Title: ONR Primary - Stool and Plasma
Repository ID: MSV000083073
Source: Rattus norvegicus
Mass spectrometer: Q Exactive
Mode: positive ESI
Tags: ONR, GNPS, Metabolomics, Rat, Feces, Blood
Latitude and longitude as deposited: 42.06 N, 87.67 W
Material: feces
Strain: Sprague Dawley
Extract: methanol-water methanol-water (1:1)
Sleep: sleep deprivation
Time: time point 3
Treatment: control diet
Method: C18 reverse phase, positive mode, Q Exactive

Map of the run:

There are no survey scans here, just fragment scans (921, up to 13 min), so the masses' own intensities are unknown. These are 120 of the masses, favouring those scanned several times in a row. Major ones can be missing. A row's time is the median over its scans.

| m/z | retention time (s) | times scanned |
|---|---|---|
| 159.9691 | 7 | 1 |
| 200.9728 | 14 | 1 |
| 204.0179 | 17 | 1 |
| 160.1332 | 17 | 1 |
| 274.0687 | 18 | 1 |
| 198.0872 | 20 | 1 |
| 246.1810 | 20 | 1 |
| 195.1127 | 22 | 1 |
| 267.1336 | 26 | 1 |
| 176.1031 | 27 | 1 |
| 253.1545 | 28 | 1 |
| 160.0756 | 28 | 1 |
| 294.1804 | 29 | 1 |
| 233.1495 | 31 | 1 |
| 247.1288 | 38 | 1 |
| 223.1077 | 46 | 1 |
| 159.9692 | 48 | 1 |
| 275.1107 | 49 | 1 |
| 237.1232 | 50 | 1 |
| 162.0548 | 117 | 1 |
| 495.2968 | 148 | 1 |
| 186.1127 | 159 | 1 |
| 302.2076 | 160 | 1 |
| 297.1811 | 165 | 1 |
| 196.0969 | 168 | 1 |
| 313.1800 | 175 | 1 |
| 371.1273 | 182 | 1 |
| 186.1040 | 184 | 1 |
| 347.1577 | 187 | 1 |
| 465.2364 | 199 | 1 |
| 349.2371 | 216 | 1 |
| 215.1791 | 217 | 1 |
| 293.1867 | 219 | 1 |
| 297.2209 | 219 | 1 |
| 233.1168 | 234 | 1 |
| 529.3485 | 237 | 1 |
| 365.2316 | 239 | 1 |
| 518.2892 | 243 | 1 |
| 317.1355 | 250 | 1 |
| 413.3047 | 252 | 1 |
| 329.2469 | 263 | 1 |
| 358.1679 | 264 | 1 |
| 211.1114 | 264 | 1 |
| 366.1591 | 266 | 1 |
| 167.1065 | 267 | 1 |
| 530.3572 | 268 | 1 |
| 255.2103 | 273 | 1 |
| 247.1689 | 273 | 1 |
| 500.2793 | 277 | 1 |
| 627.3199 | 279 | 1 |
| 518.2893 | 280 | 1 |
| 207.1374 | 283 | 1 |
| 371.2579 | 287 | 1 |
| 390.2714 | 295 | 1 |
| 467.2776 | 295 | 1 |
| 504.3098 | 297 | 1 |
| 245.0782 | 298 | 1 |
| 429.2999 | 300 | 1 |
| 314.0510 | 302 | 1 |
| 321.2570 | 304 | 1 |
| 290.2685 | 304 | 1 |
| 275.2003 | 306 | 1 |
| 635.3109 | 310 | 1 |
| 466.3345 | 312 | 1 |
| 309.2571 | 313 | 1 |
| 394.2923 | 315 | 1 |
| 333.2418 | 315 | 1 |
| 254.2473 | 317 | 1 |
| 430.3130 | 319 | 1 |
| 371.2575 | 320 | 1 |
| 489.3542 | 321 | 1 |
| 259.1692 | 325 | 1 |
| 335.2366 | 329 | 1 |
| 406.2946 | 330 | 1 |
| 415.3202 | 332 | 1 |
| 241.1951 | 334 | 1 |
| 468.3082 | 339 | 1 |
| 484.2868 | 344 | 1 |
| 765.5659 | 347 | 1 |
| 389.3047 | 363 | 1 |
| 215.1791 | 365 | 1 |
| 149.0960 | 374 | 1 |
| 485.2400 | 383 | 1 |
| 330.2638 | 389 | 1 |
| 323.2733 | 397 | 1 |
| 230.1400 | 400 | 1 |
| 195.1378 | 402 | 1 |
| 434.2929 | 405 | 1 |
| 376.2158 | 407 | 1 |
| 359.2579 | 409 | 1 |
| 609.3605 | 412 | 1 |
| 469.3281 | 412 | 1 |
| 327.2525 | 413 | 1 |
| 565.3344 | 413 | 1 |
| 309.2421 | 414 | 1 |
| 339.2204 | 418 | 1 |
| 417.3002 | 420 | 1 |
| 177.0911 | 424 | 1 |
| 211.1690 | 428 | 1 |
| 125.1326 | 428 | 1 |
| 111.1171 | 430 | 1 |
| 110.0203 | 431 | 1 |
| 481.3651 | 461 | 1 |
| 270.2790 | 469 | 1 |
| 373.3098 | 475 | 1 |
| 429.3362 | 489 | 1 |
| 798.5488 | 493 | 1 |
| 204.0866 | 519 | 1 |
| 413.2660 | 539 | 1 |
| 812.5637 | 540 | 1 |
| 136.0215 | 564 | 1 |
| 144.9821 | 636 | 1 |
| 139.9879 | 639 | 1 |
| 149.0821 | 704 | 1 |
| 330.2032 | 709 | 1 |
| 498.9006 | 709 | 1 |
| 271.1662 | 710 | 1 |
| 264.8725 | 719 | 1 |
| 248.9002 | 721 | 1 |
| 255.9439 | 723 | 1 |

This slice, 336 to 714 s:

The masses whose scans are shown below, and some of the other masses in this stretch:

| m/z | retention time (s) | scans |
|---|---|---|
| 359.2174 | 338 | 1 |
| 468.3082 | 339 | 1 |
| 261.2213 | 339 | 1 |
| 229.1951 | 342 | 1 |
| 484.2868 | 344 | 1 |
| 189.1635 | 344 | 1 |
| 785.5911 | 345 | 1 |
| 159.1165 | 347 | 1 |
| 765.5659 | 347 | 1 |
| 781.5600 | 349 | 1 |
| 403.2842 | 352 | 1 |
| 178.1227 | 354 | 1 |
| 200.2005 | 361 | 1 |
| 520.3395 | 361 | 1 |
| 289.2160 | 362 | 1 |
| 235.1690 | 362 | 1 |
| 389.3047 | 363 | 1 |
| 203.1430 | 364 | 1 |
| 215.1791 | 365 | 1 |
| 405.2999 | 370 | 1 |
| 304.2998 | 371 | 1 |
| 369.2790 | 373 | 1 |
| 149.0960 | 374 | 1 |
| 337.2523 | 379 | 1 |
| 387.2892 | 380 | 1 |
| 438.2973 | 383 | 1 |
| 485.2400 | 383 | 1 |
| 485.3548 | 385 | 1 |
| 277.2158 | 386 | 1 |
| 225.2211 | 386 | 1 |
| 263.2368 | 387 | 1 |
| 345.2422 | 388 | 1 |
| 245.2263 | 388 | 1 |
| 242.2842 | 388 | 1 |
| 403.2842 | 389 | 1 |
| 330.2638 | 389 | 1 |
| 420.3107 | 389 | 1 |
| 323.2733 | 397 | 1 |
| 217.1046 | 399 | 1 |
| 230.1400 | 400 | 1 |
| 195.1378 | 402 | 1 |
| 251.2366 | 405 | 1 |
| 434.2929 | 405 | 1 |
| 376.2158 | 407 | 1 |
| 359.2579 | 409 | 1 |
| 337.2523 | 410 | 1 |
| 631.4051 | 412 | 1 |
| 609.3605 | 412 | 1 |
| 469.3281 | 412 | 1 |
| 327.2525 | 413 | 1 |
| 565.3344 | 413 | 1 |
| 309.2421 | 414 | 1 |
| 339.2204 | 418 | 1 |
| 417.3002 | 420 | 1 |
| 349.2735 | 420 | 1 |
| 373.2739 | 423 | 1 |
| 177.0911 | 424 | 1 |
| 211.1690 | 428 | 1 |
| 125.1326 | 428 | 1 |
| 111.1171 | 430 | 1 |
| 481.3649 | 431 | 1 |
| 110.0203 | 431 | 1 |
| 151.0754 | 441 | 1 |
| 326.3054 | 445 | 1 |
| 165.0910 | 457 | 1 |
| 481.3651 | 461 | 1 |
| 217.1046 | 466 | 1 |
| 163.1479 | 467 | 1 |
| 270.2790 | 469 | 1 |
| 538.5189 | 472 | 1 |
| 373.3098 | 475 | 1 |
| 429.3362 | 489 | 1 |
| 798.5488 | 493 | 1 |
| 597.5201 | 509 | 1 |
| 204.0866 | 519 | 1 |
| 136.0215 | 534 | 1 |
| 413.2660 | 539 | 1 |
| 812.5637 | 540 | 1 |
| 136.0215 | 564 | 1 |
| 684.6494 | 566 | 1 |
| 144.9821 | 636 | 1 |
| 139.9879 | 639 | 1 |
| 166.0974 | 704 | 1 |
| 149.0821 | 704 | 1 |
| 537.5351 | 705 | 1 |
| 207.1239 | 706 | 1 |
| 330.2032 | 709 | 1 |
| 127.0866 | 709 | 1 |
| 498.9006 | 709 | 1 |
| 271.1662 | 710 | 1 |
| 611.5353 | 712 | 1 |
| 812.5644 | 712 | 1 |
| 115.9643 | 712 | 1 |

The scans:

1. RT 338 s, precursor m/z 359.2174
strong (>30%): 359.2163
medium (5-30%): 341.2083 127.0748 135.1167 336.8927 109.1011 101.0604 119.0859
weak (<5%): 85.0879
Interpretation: Best ion formula, uncertain: C17H31N2O6+. (p = 0.72).
Assigned peaks:
- 359.2163 = C17H31N2O6+ (precursor)
- 341.2083 = C17H29N2O5+ loss of H2O
- 135.1167 = C10H15+
- 127.0748 = C7H11O2+
- 119.0859 = C9H11+
- 109.1011 = C8H13+
- 101.0604 = C5H9O2+
Ranked candidates for C17H30N2O6 [M+H]+:
- 22% Bengamide E, COC(C(=O)NC1CCCCNC1=O)C(O)C(O)C(O)C=CC(C)C
- 10% CCC12CN3CC(CC)(CN(C1)C3C(O)C(O)C(O)C(O)CO)C2=O
- 4% COC(C(=O)N1CCCCC(N)C1=O)C(O)C(O)C(O)C=CC(C)C
- 64% other

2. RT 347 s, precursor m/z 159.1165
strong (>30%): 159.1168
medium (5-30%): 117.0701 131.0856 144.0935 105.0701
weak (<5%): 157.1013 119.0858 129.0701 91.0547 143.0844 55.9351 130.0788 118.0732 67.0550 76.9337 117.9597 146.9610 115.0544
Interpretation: Composition C12H15+; not identified further. May be an in-source fragment. (p = 1.00).
Assigned peaks:
- 159.1168 = C12H15+ (precursor)
- 144.0935 = C11H12+•
- 131.0856 = C10H11+ loss of C2H4
- 129.0701 = C10H9+ loss of C2H6
- 119.0858 = C9H11+ loss of C3H4
- 117.0701 = C9H9+ loss of C3H6
- 105.0701 = C8H9+ loss of C4H6
- 91.0547 = C7H7+ loss of C5H8
- 67.0550 = C5H7+ loss of C7H8

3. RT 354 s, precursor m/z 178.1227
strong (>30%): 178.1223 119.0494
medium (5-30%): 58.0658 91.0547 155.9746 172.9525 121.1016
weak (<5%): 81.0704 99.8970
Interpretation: Composition C11H16NO+; not identified further. (p = 1.00).
Assigned peaks:
- 178.1223 = C11H16NO+ (precursor)
- 121.1016 = C9H13+ loss of C2H3NO
- 119.0494 = C8H7O+ loss of C3H9N
- 91.0547 = C7H7+ loss of C4H9NO
- 81.0704 = C6H9+ loss of C5H7NO
- 58.0658 = C3H8N+
Ranked candidates for C11H16NO [M]+:
- 34% (3-formylphenyl)methyl-trimethylazanium, C[N+](C)(C)Cc1cccc(C=O)c1
- 27% (2-formylphenyl)methyl-trimethylazanium, C[N+](C)(C)Cc1ccccc1C=O
- 16% trimethyl(phenacyl)azanium, C[N+](C)(C)CC(=O)c1ccccc1
- 4% (4-formylphenyl)methyl-trimethylazanium, C[N+](C)(C)Cc1ccc(C=O)cc1
- 19% other

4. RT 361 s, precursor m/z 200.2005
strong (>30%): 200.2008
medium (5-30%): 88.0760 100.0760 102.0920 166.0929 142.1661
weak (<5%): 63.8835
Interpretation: C12H26NO+; most likely C12H25NO as [M+H]+. No structure assigned. (p = 0.97).
Assigned peaks:
- 200.2008 = C12H26NO+ (precursor)
- 102.0920 = C5H12NO+ loss of C7H14
- 100.0760 = C5H10NO+
- 88.0760 = C4H10NO+
Ranked candidates for C12H25NO [M+H]+:
- 46% Dodecanamide, CCCCCCCCCCCC(N)=O
- 4% N,N-Dimethyldecanamide, CCCCCCCCCC(=O)N(C)C
- 50% other

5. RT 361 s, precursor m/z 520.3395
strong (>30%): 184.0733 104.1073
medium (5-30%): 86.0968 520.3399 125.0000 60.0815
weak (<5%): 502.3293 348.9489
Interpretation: Level 3: LPC 18:2 | C26H50NO7P | [M+H]+.
Assigned peaks:
- 520.3399 = C26H51NO7P+ (precursor)
- 502.3293 = C26H49NO6P+ loss of H2O
- 184.0733 = C5H15NO4P+
- 125.0000 = C2H6O4P+
- 104.1073 = C5H14NO+
- 86.0968 = C5H12N+
- 60.0815 = C3H10N+

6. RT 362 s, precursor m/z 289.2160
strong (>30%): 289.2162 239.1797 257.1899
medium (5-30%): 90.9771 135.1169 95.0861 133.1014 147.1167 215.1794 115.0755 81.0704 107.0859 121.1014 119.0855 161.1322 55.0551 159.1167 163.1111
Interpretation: Composition C19H29O2+; not identified further. (p = 1.00).
Assigned peaks:
- 289.2162 = C19H29O2+ (precursor)
- 257.1899 = C18H25O+ loss of CH4O
- 239.1797 = C18H23+
- 215.1794 = C16H23+ loss of C3H6O2
- 163.1111 = C11H15O+
- 161.1322 = C12H17+
- 159.1167 = C12H15+
- 147.1167 = C11H15+
- 135.1169 = C10H15+
- 133.1014 = C10H13+
- 121.1014 = C9H13+
- 119.0855 = C9H11+
- 115.0755 = C6H11O2+
- 107.0859 = C8H11+
- 95.0861 = C7H11+
- 81.0704 = C6H9+
- 55.0551 = C4H7+

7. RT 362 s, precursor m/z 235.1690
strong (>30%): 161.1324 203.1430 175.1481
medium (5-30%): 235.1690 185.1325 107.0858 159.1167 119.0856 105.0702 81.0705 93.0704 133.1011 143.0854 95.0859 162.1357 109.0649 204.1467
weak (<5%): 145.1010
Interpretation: Composition C15H23O2+; not identified further. (p = 1.00).
Assigned peaks:
- 235.1690 = C15H23O2+ (precursor)
- 203.1430 = C14H19O+ loss of CH4O
- 185.1325 = C14H17+
- 175.1481 = C13H19+ loss of C2H4O2
- 161.1324 = C12H17+ loss of C3H6O2
- 159.1167 = C12H15+ loss of C3H8O2
- 145.1010 = C11H13+ loss of C4H10O2
- 133.1011 = C10H13+
- 119.0856 = C9H11+
- 109.0649 = C7H9O+
- 107.0858 = C8H11+
- 105.0702 = C8H9+
- 95.0859 = C7H11+
- 93.0704 = C7H9+
- 81.0705 = C6H9+

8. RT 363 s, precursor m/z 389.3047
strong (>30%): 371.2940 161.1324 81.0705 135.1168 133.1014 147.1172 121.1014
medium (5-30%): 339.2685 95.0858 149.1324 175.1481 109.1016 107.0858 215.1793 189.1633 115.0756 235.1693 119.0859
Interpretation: Composition C25H41O3+; not identified further. (p = 1.00). Likely class: Steroids and steroid derivatives.
Assigned peaks:
- 371.2940 = C25H39O2+ loss of H2O
- 339.2685 = C24H35O+
- 235.1693 = C15H23O2+
- 215.1793 = C16H23+
- 189.1633 = C14H21+
- 175.1481 = C13H19+
- 161.1324 = C12H17+
- 149.1324 = C11H17+
- 147.1172 = C11H15+
- 135.1168 = C10H15+
- 133.1014 = C10H13+
- 121.1014 = C9H13+
- 119.0859 = C9H11+
- 115.0756 = C6H11O2+
- 109.1016 = C8H13+
- 107.0858 = C8H11+
- 95.0858 = C7H11+
- 81.0705 = C6H9+
Ranked candidates for C25H42O4 [M+H-H2O]+:
- 23% Methyl Deoxycholate, COC(=O)CCC(C)C1CCC2C3CCC4CC(O)CCC4(C)C3CC(O)C12C
- 3% COC1CCC2(C)C(CCC3C2CC(O)C2(C)C(C(C)CCC(=O)O)CCC32)C1
- 74% other

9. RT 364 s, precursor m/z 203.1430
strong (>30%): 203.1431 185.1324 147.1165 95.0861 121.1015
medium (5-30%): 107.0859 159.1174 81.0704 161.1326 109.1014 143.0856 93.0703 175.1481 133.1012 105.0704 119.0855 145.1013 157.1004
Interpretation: Composition C14H19O+; not identified further. (p = 1.00).
Assigned peaks:
- 203.1431 = C14H19O+ (precursor)
- 185.1324 = C14H17+ loss of H2O
- 175.1481 = C13H19+ loss of CO
- 161.1326 = C12H17+ loss of C2H2O
- 159.1174 = C12H15+ loss of C2H4O
- 157.1004 = C12H13+ loss of C2H6O
- 147.1165 = C11H15+ loss of C3H4O
- 145.1013 = C11H13+ loss of C3H6O
- 143.0856 = C11H11+ loss of C3H8O
- 133.1012 = C10H13+ loss of C4H6O
- 121.1015 = C9H13+ loss of C5H6O
- 119.0855 = C9H11+ loss of C5H8O
- 109.1014 = C8H13+ loss of C6H6O
- 107.0859 = C8H11+ loss of C6H8O
- 105.0704 = C8H9+ loss of C6H10O
- 95.0861 = C7H11+
- 93.0703 = C7H9+
- 81.0704 = C6H9+

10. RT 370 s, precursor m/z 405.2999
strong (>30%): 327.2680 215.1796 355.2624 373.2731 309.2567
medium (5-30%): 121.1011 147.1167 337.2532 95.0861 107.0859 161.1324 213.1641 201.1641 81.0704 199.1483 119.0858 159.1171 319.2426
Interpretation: C25H40O4, [M+H]+: methyl (3alpha)-3-hydroxy-12-oxocholan-24-oate or an isomer (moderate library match). COC(=O)CCC(C)C1CCC2C3CCC4CC(O)CCC4(C)C3CC(=O)C12C. (Steroids and steroid derivatives).
Assigned peaks:
- 373.2731 = C24H37O3+ loss of CH4O
- 355.2624 = C24H35O2+
- 337.2532 = C24H33O+
- 327.2680 = C23H35O+ loss of C2H6O3
- 319.2426 = C24H31+
- 215.1796 = C16H23+
- 213.1641 = C16H21+
- 201.1641 = C15H21+
- 199.1483 = C15H19+
- 161.1324 = C12H17+
- 159.1171 = C12H15+
- 147.1167 = C11H15+
- 121.1011 = C9H13+
- 119.0858 = C9H11+
- 107.0859 = C8H11+
- 95.0861 = C7H11+
- 81.0704 = C6H9+

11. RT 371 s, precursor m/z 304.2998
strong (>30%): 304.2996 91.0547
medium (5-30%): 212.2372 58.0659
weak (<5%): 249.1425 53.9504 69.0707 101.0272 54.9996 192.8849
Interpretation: [M]+ of C21H38N: Benzododecinium, CCCCCCCCCCCC[N+](C)(C)Cc1ccccc1, or an isomer much like it. (p = 0.95). Likely class: Benzene and substituted derivatives.
Assigned peaks:
- 304.2996 = C21H38N+ (precursor)
- 212.2372 = C14H30N+ loss of C7H8
- 91.0547 = C7H7+
- 69.0707 = C5H9+
- 58.0659 = C3H8N+

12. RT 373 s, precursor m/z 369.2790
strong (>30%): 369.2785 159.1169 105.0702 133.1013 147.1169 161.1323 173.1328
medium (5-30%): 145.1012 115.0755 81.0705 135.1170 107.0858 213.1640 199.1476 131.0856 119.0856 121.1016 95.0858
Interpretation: Elutes with scan 10, and the two masses fit one molecule, C25H40O4, as [M+H]+ there and [M+H-2H2O]+ here. So this ion is probably C25H37O2+.
Assigned peaks:
- 369.2785 = C25H37O2+ (precursor)
- 213.1640 = C16H21+
- 199.1476 = C15H19+
- 173.1328 = C13H17+
- 161.1323 = C12H17+
- 159.1169 = C12H15+
- 147.1169 = C11H15+
- 145.1012 = C11H13+
- 135.1170 = C10H15+
- 133.1013 = C10H13+
- 131.0856 = C10H11+
- 121.1016 = C9H13+
- 119.0856 = C9H11+
- 115.0755 = C6H11O2+
- 107.0858 = C8H11+
- 105.0702 = C8H9+
- 95.0858 = C7H11+
- 81.0705 = C6H9+

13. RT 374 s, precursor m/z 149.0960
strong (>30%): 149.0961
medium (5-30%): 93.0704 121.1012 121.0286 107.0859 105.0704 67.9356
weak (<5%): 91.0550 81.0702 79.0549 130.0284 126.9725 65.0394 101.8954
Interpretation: Composition C10H13O+; not identified further. (p = 1.00).
Assigned peaks:
- 149.0961 = C10H13O+ (precursor)
- 121.1012 = C9H13+ loss of CO
- 107.0859 = C8H11+ loss of C2H2O
- 105.0704 = C8H9+ loss of C2H4O
- 93.0704 = C7H9+ loss of C3H4O
- 91.0550 = C7H7+ loss of C3H6O
- 81.0702 = C6H9+ loss of C4H4O
- 79.0549 = C6H7+ loss of C4H6O
- 65.0394 = C5H5+ loss of C5H8O

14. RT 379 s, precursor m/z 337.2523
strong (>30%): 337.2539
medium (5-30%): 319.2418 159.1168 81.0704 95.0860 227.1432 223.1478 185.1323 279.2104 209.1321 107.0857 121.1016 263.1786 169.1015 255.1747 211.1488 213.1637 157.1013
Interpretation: Best ion formula, uncertain: C24H33O+. May be an in-source fragment. (p = 0.84).
Assigned peaks:
- 337.2539 = C24H33O+ (precursor)
- 319.2418 = C24H31+ loss of H2O
- 279.2104 = C21H27+ loss of C3H6O
- 255.1747 = C18H23O+ loss of C6H10
- 227.1432 = C16H19O+
- 223.1478 = C17H19+
- 213.1637 = C16H21+
- 211.1488 = C16H19+
- 209.1321 = C16H17+
- 185.1323 = C14H17+
- 169.1015 = C13H13+
- 159.1168 = C12H15+
- 157.1013 = C12H13+
- 121.1016 = C9H13+
- 107.0857 = C8H11+
- 95.0860 = C7H11+
- 81.0704 = C6H9+

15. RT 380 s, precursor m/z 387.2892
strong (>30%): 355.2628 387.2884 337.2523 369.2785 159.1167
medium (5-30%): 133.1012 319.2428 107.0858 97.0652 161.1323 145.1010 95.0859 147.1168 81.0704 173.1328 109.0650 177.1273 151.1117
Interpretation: Composition C25H39O3+; not identified further. (p = 1.00). Likely class: Steroids and steroid derivatives.
Assigned peaks:
- 387.2884 = C25H39O3+ (precursor)
- 369.2785 = C25H37O2+ loss of H2O
- 355.2628 = C24H35O2+ loss of CH4O
- 337.2523 = C24H33O+
- 319.2428 = C24H31+
- 177.1273 = C12H17O+
- 173.1328 = C13H17+
- 161.1323 = C12H17+
- 159.1167 = C12H15+
- 151.1117 = C10H15O+
- 147.1168 = C11H15+
- 145.1010 = C11H13+
- 133.1012 = C10H13+
- 109.0650 = C7H9O+
- 107.0858 = C8H11+
- 97.0652 = C6H9O+
- 95.0859 = C7H11+
- 81.0704 = C6H9+

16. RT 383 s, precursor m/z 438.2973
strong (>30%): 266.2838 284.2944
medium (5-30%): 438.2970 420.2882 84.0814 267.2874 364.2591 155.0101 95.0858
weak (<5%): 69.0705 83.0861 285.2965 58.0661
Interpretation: [M+H]+ of LPE O-16:1, C21H44NO6P; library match, given at the level the spectrum supports. (ether lysophosphatidylethanolamine).
Assigned peaks:
- 438.2970 = C21H45NO6P+ (precursor)
- 420.2882 = C21H43NO5P+ loss of H2O
- 284.2944 = C18H38NO+
- 266.2838 = C18H36N+
- 155.0101 = C3H8O5P+
- 95.0858 = C7H11+
- 84.0814 = C5H10N+
- 83.0861 = C6H11+

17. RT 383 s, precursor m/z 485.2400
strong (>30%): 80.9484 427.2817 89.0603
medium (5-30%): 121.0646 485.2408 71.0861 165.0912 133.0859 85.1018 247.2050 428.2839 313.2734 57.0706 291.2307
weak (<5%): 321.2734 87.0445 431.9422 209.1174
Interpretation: By mass alone: 133.0859 C6H13O3+, 121.0646 C8H9O+, 89.0603 C4H9O2+, 85.1018 C6H13+, 71.0861 C5H11+. Commonly read as 89.0603 (polyethylene glycol unit), though other structures fit.

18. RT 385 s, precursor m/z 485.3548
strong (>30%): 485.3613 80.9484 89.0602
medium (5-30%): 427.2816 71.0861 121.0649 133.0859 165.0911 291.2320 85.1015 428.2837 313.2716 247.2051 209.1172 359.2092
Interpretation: By mass alone: 133.0859 C6H13O3+, 121.0649 C8H9O+, 89.0602 C4H9O2+, 85.1015 C6H13+, 71.0861 C5H11+. Commonly read as 133.0859 (polyethylene glycol unit), 89.0602 (polyethylene glycol unit), though other structures fit.

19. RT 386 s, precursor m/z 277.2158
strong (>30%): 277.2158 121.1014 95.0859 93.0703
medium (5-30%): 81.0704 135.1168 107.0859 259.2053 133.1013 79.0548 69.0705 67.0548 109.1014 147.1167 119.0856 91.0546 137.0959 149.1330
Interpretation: Composition C18H29O2+; not identified further. (p = 1.00).
Assigned peaks:
- 277.2158 = C18H29O2+ (precursor)
- 259.2053 = C18H27O+ loss of H2O
- 149.1330 = C11H17+
- 147.1167 = C11H15+
- 137.0959 = C9H13O+
- 135.1168 = C10H15+
- 133.1013 = C10H13+
- 121.1014 = C9H13+
- 119.0856 = C9H11+
- 109.1014 = C8H13+
- 107.0859 = C8H11+
- 95.0859 = C7H11+
- 93.0703 = C7H9+
- 91.0546 = C7H7+
- 81.0704 = C6H9+
- 79.0548 = C6H7+
- 69.0705 = C5H9+
- 67.0548 = C5H7+

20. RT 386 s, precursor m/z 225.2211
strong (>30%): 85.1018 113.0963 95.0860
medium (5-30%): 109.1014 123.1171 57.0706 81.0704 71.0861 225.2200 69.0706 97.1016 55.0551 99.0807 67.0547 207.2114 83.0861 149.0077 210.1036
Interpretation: Composition C15H29O+; not identified further. (p = 0.99).
Assigned peaks:
- 225.2200 = C15H29O+ (precursor)
- 207.2114 = C15H27+ loss of H2O
- 123.1171 = C9H15+
- 113.0963 = C7H13O+
- 109.1014 = C8H13+
- 99.0807 = C6H11O+
- 97.1016 = C7H13+
- 95.0860 = C7H11+
- 85.1018 = C6H13+
- 83.0861 = C6H11+
- 81.0704 = C6H9+
- 71.0861 = C5H11+
- 69.0706 = C5H9+
- 67.0547 = C5H7+
- 57.0706 = C4H9+
- 55.0551 = C4H7+

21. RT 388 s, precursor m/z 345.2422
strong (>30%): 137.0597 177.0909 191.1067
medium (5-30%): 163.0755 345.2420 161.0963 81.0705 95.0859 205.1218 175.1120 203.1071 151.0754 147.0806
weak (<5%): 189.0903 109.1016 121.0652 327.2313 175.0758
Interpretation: Composition C22H33O3+; not identified further. (p = 1.00).
Assigned peaks:
- 345.2420 = C22H33O3+ (precursor)
- 205.1218 = C13H17O2+
- 203.1071 = C13H15O2+
- 191.1067 = C12H15O2+
- 189.0903 = C12H13O2+
- 177.0909 = C11H13O2+
- 175.1120 = C12H15O+
- 163.0755 = C10H11O2+
- 161.0963 = C11H13O+
- 151.0754 = C9H11O2+
- 147.0806 = C10H11O+
- 137.0597 = C8H9O2+
- 121.0652 = C8H9O+
- 109.1016 = C8H13+
- 95.0859 = C7H11+
- 81.0705 = C6H9+

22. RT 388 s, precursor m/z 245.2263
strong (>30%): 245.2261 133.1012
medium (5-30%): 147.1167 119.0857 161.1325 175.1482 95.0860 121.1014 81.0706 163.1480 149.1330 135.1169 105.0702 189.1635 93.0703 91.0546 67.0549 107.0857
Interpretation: Composition C18H29+; not identified further. (p = 1.00).
Assigned peaks:
- 245.2261 = C18H29+ (precursor)
- 189.1635 = C14H21+ loss of C4H8
- 175.1482 = C13H19+ loss of C5H10
- 163.1480 = C12H19+ loss of C6H10
- 161.1325 = C12H17+ loss of C6H12
- 149.1330 = C11H17+ loss of C7H12
- 147.1167 = C11H15+ loss of C7H14
- 135.1169 = C10H15+
- 133.1012 = C10H13+
- 121.1014 = C9H13+
- 119.0857 = C9H11+
- 107.0857 = C8H11+
- 105.0702 = C8H9+
- 95.0860 = C7H11+
- 93.0703 = C7H9+
- 91.0546 = C7H7+
- 81.0706 = C6H9+
- 67.0549 = C5H7+

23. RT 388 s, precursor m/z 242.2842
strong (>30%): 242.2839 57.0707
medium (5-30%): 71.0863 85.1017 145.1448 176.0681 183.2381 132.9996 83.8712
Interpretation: Composition C16H36N+; not identified further. (p = 1.00). Likely class: Organonitrogen compounds.
Assigned peaks:
- 242.2839 = C16H36N+ (precursor)
- 85.1017 = C6H13+
- 71.0863 = C5H11+
- 57.0707 = C4H9+

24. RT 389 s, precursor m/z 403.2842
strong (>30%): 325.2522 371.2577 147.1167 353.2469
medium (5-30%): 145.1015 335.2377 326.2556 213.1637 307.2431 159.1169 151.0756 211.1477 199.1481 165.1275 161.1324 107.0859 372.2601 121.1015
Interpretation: Composition C25H39O4+; not identified further. (p = 1.00). Likely class: Steroids and steroid derivatives.
Assigned peaks:
- 371.2577 = C24H35O3+ loss of CH4O
- 353.2469 = C24H33O2+
- 335.2377 = C24H31O+
- 325.2522 = C23H33O+ loss of C2H6O3
- 307.2431 = C23H31+
- 213.1637 = C16H21+
- 211.1477 = C16H19+
- 199.1481 = C15H19+
- 165.1275 = C11H17O+
- 161.1324 = C12H17+
- 159.1169 = C12H15+
- 151.0756 = C9H11O2+
- 147.1167 = C11H15+
- 145.1015 = C11H13+
- 121.1015 = C9H13+
- 107.0859 = C8H11+

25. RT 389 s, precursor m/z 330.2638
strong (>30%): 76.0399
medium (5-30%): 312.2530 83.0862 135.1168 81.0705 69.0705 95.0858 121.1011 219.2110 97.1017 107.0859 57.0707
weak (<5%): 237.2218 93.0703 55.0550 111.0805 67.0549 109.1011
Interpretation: Putatively 3-hydroxyhexadecanoyl glycine (C18H35NO4, [M+H]+): CCCCCCCCCCCCCC(O)CC(=O)NCC(=O)O Chain isomers are possible. Compound class: Carboxylic acids and derivatives.
Assigned peaks:
- 312.2530 = C18H34NO3+ loss of H2O
- 237.2218 = C16H29O+ loss of C2H7NO3
- 219.2110 = C16H27+
- 135.1168 = C10H15+
- 121.1011 = C9H13+
- 111.0805 = C7H11O+
- 109.1011 = C8H13+
- 107.0859 = C8H11+
- 97.1017 = C7H13+
- 95.0858 = C7H11+
- 93.0703 = C7H9+
- 83.0862 = C6H11+
- 81.0705 = C6H9+
- 76.0399 = C2H6NO2+
- 69.0705 = C5H9+
- 67.0549 = C5H7+
- 57.0707 = C4H9+
- 55.0550 = C4H7+

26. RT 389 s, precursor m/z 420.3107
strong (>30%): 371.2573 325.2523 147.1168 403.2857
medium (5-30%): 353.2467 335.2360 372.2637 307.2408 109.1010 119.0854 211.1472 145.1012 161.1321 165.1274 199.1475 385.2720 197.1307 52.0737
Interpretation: Composition C25H42NO4+; not identified further. (p = 1.00). Likely class: Steroids and steroid derivatives.
Assigned peaks:
- 403.2857 = C25H39O4+ loss of NH3
- 371.2573 = C24H35O3+
- 353.2467 = C24H33O2+
- 335.2360 = C24H31O+
- 325.2523 = C23H33O+
- 199.1475 = C15H19+
- 165.1274 = C11H17O+
- 161.1321 = C12H17+
- 147.1168 = C11H15+
- 145.1012 = C11H13+
- 119.0854 = C9H11+
- 109.1010 = C8H13+

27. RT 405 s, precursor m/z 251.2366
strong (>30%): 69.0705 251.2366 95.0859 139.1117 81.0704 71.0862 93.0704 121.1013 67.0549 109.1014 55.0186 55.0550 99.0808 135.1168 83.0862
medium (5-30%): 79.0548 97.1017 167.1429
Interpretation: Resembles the [M+H-H2O]+ spectrum of FA 18:1 (m/z 265.2526); the precursor differs by -CH2. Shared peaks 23, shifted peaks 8. That gives C17H31O+. Treat the relationship as a lead only.
Assigned peaks:
- 251.2366 = C17H31O+ (precursor)
- 139.1117 = C9H15O+
- 135.1168 = C10H15+
- 121.1013 = C9H13+
- 109.1014 = C8H13+
- 99.0808 = C6H11O+
- 97.1017 = C7H13+
- 95.0859 = C7H11+
- 93.0704 = C7H9+
- 83.0862 = C6H11+
- 81.0704 = C6H9+
- 79.0548 = C6H7+
- 71.0862 = C5H11+
- 69.0705 = C5H9+
- 67.0549 = C5H7+
- 55.0550 = C4H7+

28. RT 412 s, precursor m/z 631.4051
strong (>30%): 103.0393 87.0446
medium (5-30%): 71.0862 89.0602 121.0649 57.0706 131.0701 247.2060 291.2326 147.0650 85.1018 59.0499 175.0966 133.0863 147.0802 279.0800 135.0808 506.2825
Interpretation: C33H59O11+; most likely C33H58O11 as [M+H]+. No structure assigned. (p = 0.98).
Assigned peaks:
- 291.2326 = C19H31O2+
- 247.2060 = C17H27O+
- 175.0966 = C8H15O4+
- 147.0802 = C10H11O+
- 147.0650 = C6H11O4+
- 135.0808 = C9H11O+
- 133.0863 = C6H13O3+
- 131.0701 = C6H11O3+
- 121.0649 = C8H9O+
- 103.0393 = C4H7O3+
- 89.0602 = C4H9O2+
- 87.0446 = C4H7O2+
- 85.1018 = C6H13+
- 71.0862 = C5H11+
- 59.0499 = C3H7O+
- 57.0706 = C4H9+
Ranked candidates for C33H58O11 [M+H]+:
- 20% CCCCCCCCCc1ccc(OCCOCCOCCOCCOCCOCCOCCOCCOCC(=O)O)cc1 (in silico)
- 80% other

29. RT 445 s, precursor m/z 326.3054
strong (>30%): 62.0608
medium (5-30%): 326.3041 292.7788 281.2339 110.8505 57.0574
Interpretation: NAE 18:1, C20H39NO2, [M+H]+; N-acylethanolamine by its class-specific fragments.
Assigned peaks:
- 326.3041 = C20H40NO2+ (precursor)
- 62.0608 = C2H8NO+

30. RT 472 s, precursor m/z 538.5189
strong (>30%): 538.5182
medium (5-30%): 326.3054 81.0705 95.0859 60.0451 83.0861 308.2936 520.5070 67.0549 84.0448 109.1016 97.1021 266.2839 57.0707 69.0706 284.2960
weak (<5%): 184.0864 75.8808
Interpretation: Composition C34H68NO3+; not identified further. (p = 1.00).
Assigned peaks:
- 538.5182 = C34H68NO3+ (precursor)
- 326.3054 = C20H40NO2+
- 284.2960 = C18H38NO+
- 266.2839 = C18H36N+
- 109.1016 = C8H13+
- 97.1021 = C7H13+
- 95.0859 = C7H11+
- 84.0448 = C4H6NO+
- 83.0861 = C6H11+
- 81.0705 = C6H9+
- 69.0706 = C5H9+
- 67.0549 = C5H7+
- 60.0451 = C2H6NO+
- 57.0707 = C4H9+

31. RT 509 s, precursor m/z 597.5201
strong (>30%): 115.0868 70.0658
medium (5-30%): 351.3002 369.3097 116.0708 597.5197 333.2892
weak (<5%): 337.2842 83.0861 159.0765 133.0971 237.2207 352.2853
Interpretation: C35H69N2O5+; most likely C35H68N2O5 as [M+H]+. No structure assigned. (p = 0.98). Likely class: Carboxylic acids and derivatives.
Assigned peaks:
- 597.5197 = C35H69N2O5+ (precursor)
- 351.3002 = C21H39N2O2+
- 337.2842 = C20H37N2O2+
- 116.0708 = C5H10NO2+
- 115.0868 = C5H11N2O+
- 70.0658 = C4H8N+
Ranked candidates for C35H68N2O5 [M+H]+:
- 10% CCCCCCCCCCCCC(CC(=O)NC(CCCN)C(=O)O)OC(=O)CCCCCCCCCCCC(C)C (in silico)
- 5% CC(C)CCCCCCCCCCCC(=O)OC(CCCCCCCCCC(C)C)CC(=O)NC(CCCN)C(=O)O (in silico)
- 3% CCCCCCCCCCCCCCC(=O)OC(CCCCCCC)CCCCCCC(=O)NC(CCCN)C(=O)O
- 3% 5-amino-2-(9-undecanoyloxynonadecanoylamino)pentanoic acid, CCCCCCCCCCC(=O)OC(CCCCCCCCCC)CCCCCCCC(=O)NC(CCCN)C(=O)O
- 79% other

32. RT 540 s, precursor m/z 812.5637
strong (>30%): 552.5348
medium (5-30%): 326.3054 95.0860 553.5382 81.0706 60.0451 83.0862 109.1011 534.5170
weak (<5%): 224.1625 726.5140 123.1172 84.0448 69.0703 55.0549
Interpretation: C41H83NO12P+; most likely C41H82NO12P as [M+H]+. No structure assigned. (p = 0.94). Likely class: Sphingolipids.
Assigned peaks:
- 552.5348 = C35H70NO3+
- 326.3054 = C20H40NO2+
- 123.1172 = C9H15+
- 109.1011 = C8H13+
- 95.0860 = C7H11+
- 84.0448 = C4H6NO+
- 83.0862 = C6H11+
- 81.0706 = C6H9+
- 69.0703 = C5H9+
- 60.0451 = C2H6NO+

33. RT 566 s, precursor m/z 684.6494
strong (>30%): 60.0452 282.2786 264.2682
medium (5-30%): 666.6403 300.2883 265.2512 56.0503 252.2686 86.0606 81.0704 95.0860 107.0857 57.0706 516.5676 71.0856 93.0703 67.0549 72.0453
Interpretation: C42H86NO5+; most likely C42H85NO5 as [M+H]+. No structure assigned. (p = 0.97). Likely class: Sphingolipids.
Assigned peaks:
- 666.6403 = C42H84NO4+ loss of H2O
- 282.2786 = C18H36NO+
- 264.2682 = C18H34N+
- 252.2686 = C17H34N+
- 107.0857 = C8H11+
- 95.0860 = C7H11+
- 93.0703 = C7H9+
- 86.0606 = C4H8NO+
- 81.0704 = C6H9+
- 72.0453 = C3H6NO+
- 71.0856 = C5H11+
- 67.0549 = C5H7+
- 60.0452 = C2H6NO+
- 57.0706 = C4H9+
- 56.0503 = C3H6N+

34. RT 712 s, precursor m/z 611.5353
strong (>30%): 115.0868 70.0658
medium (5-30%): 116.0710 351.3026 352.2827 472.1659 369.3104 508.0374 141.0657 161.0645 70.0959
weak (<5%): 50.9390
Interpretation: C36H71N2O5+; most likely C36H70N2O5 as [M+H]+. No structure assigned. (p = 0.97). Likely class: Carboxylic acids and derivatives.
Assigned peaks:
- 369.3104 = C21H41N2O3+
- 141.0657 = C6H9N2O2+
- 116.0710 = C5H10NO2+
- 115.0868 = C5H11N2O+
- 70.0658 = C4H8N+
Ranked candidates for C36H70N2O5 [M+H]+:
- 8% CCCCCCCCCCCCCC(CC(=O)NC(CCCN)C(=O)O)OC(=O)CCCCCCCCCCCC(C)C (in silico)
- 3% CC(C)CCCCCCCCCCCC(=O)OC(CCCCCCCCCCC(C)C)CC(=O)NC(CCCN)C(=O)O (in silico)
- 89% other

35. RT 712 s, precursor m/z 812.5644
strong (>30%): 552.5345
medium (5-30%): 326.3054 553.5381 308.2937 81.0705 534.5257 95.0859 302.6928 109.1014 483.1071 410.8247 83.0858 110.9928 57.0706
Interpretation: C41H83NO12P+; most likely C41H82NO12P as [M+H]+. No structure assigned. (p = 0.93). Likely class: Sphingolipids.
Assigned peaks:
- 552.5345 = C35H70NO3+
- 534.5257 = C35H68NO2+
- 326.3054 = C20H40NO2+
- 109.1014 = C8H13+
- 95.0859 = C7H11+
- 83.0858 = C6H11+
- 81.0705 = C6H9+
- 57.0706 = C4H9+

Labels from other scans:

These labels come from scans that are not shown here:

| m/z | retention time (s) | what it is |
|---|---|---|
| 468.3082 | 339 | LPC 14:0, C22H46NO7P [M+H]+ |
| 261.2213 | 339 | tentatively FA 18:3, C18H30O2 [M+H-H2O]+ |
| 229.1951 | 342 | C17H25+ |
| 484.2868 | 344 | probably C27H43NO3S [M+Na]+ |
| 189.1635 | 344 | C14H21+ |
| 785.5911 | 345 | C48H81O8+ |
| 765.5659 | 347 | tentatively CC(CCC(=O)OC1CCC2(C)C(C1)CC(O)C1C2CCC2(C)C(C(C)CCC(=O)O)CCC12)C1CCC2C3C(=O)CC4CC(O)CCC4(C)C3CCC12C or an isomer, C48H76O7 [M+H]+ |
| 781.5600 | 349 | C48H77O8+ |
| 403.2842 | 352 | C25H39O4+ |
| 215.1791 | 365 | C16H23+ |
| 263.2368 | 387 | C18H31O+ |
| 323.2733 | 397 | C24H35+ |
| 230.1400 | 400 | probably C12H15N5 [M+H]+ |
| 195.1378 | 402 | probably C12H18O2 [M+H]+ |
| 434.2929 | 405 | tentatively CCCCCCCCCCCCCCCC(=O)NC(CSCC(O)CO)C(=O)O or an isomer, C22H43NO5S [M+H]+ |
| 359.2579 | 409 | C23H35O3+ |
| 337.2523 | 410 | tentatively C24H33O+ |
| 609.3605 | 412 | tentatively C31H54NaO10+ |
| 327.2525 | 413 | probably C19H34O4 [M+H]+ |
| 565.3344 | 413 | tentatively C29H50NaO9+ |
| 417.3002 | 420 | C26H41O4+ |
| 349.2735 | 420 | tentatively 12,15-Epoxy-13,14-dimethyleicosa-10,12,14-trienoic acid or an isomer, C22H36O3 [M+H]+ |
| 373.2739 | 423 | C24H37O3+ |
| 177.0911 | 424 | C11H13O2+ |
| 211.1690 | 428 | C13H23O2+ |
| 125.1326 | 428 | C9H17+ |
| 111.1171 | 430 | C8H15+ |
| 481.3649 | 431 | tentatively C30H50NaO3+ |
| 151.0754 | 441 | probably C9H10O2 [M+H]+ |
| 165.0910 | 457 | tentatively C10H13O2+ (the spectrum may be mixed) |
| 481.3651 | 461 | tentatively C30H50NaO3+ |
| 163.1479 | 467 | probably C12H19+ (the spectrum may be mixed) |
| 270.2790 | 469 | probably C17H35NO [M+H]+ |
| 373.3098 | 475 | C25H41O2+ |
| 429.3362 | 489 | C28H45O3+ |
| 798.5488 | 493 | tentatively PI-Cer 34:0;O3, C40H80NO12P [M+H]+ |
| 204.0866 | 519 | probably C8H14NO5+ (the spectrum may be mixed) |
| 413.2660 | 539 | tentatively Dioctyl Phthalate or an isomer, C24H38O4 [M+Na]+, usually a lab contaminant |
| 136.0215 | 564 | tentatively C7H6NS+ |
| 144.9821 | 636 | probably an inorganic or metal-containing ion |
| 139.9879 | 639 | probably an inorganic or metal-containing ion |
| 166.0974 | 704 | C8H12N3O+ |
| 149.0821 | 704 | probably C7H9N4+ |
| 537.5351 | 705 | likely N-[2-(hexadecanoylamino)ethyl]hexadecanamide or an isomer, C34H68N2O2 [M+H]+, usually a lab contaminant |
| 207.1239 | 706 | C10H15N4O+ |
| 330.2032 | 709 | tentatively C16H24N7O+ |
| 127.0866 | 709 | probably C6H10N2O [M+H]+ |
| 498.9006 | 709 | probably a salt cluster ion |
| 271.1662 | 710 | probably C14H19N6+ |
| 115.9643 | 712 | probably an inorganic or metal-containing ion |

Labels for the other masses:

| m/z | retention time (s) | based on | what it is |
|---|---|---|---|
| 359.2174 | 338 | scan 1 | tentatively C17H31N2O6+ |
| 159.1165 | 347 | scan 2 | C12H15+ |
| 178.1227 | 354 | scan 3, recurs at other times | C11H16NO+ (perhaps background, or a peak's tail) |
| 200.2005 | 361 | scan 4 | probably C12H25NO [M+H]+ |
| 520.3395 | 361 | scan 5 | LPC 18:2, C26H50NO7P [M+H]+ |
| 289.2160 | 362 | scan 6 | C19H29O2+ |
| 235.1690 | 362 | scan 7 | C15H23O2+ |
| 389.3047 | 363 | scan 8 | C25H41O3+ |
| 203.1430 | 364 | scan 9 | C14H19O+ |
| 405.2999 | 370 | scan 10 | tentatively methyl (3alpha)-3-hydroxy-12-oxocholan-24-oate or an isomer, C25H40O4 [M+H]+ |
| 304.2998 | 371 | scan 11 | Benzododecinium or an isomer, C21H38N [M]+, usually a lab contaminant |
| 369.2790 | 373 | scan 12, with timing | probably [M+H-2H2O]+ of the molecule that gives 405.2999 (C25H40O4) |
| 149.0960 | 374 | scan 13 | C10H13O+ |
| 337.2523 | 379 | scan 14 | tentatively C24H33O+ |
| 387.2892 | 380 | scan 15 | C25H39O3+ |
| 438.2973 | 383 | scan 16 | putatively LPE O-16:1, C21H44NO6P [M+H]+ |
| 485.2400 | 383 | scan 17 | unknown |
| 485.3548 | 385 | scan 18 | unknown |
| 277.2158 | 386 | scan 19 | C18H29O2+ |
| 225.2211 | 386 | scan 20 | C15H29O+ |
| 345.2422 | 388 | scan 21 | C22H33O3+ |
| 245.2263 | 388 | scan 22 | C18H29+ |
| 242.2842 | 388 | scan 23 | C16H36N+ |
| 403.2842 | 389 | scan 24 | C25H39O4+ |
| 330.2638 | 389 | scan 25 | putatively 3-hydroxyhexadecanoyl glycine or an isomer, C18H35NO4 [M+H]+ |
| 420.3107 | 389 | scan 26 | C25H42NO4+ |
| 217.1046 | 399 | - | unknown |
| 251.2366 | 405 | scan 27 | C17H31O+ |
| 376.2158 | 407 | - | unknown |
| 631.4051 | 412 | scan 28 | probably C33H58O11 [M+H]+ |
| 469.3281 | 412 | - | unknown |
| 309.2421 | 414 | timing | probably [M+H-H2O]+ of the molecule that gives 327.2525 (C19H34O4) |
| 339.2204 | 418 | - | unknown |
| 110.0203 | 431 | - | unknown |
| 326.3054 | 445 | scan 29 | NAE 18:1, C20H39NO2 [M+H]+ |
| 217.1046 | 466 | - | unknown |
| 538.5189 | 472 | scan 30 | C34H68NO3+ |
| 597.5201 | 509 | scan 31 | probably C35H68N2O5 [M+H]+ |
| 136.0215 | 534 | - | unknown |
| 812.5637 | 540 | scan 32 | probably C41H82NO12P [M+H]+ |
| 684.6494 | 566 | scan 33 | probably C42H85NO5 [M+H]+ |
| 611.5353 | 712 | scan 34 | probably C36H70N2O5 [M+H]+ |
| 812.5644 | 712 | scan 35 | probably C41H82NO12P [M+H]+ |

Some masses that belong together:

- At 370 s, 2 masses probably come from one molecule, tentatively methyl (3alpha)-3-hydroxy-12-oxocholan-24-oate or an isomer (C25H40O4): 405.2999 [M+H]+ and 369.2790 [M+H-2H2O]+.
- At 413 s, 2 masses probably come from one molecule, C19H34O4: 327.2525 [M+H]+ and 309.2421 [M+H-H2O]+.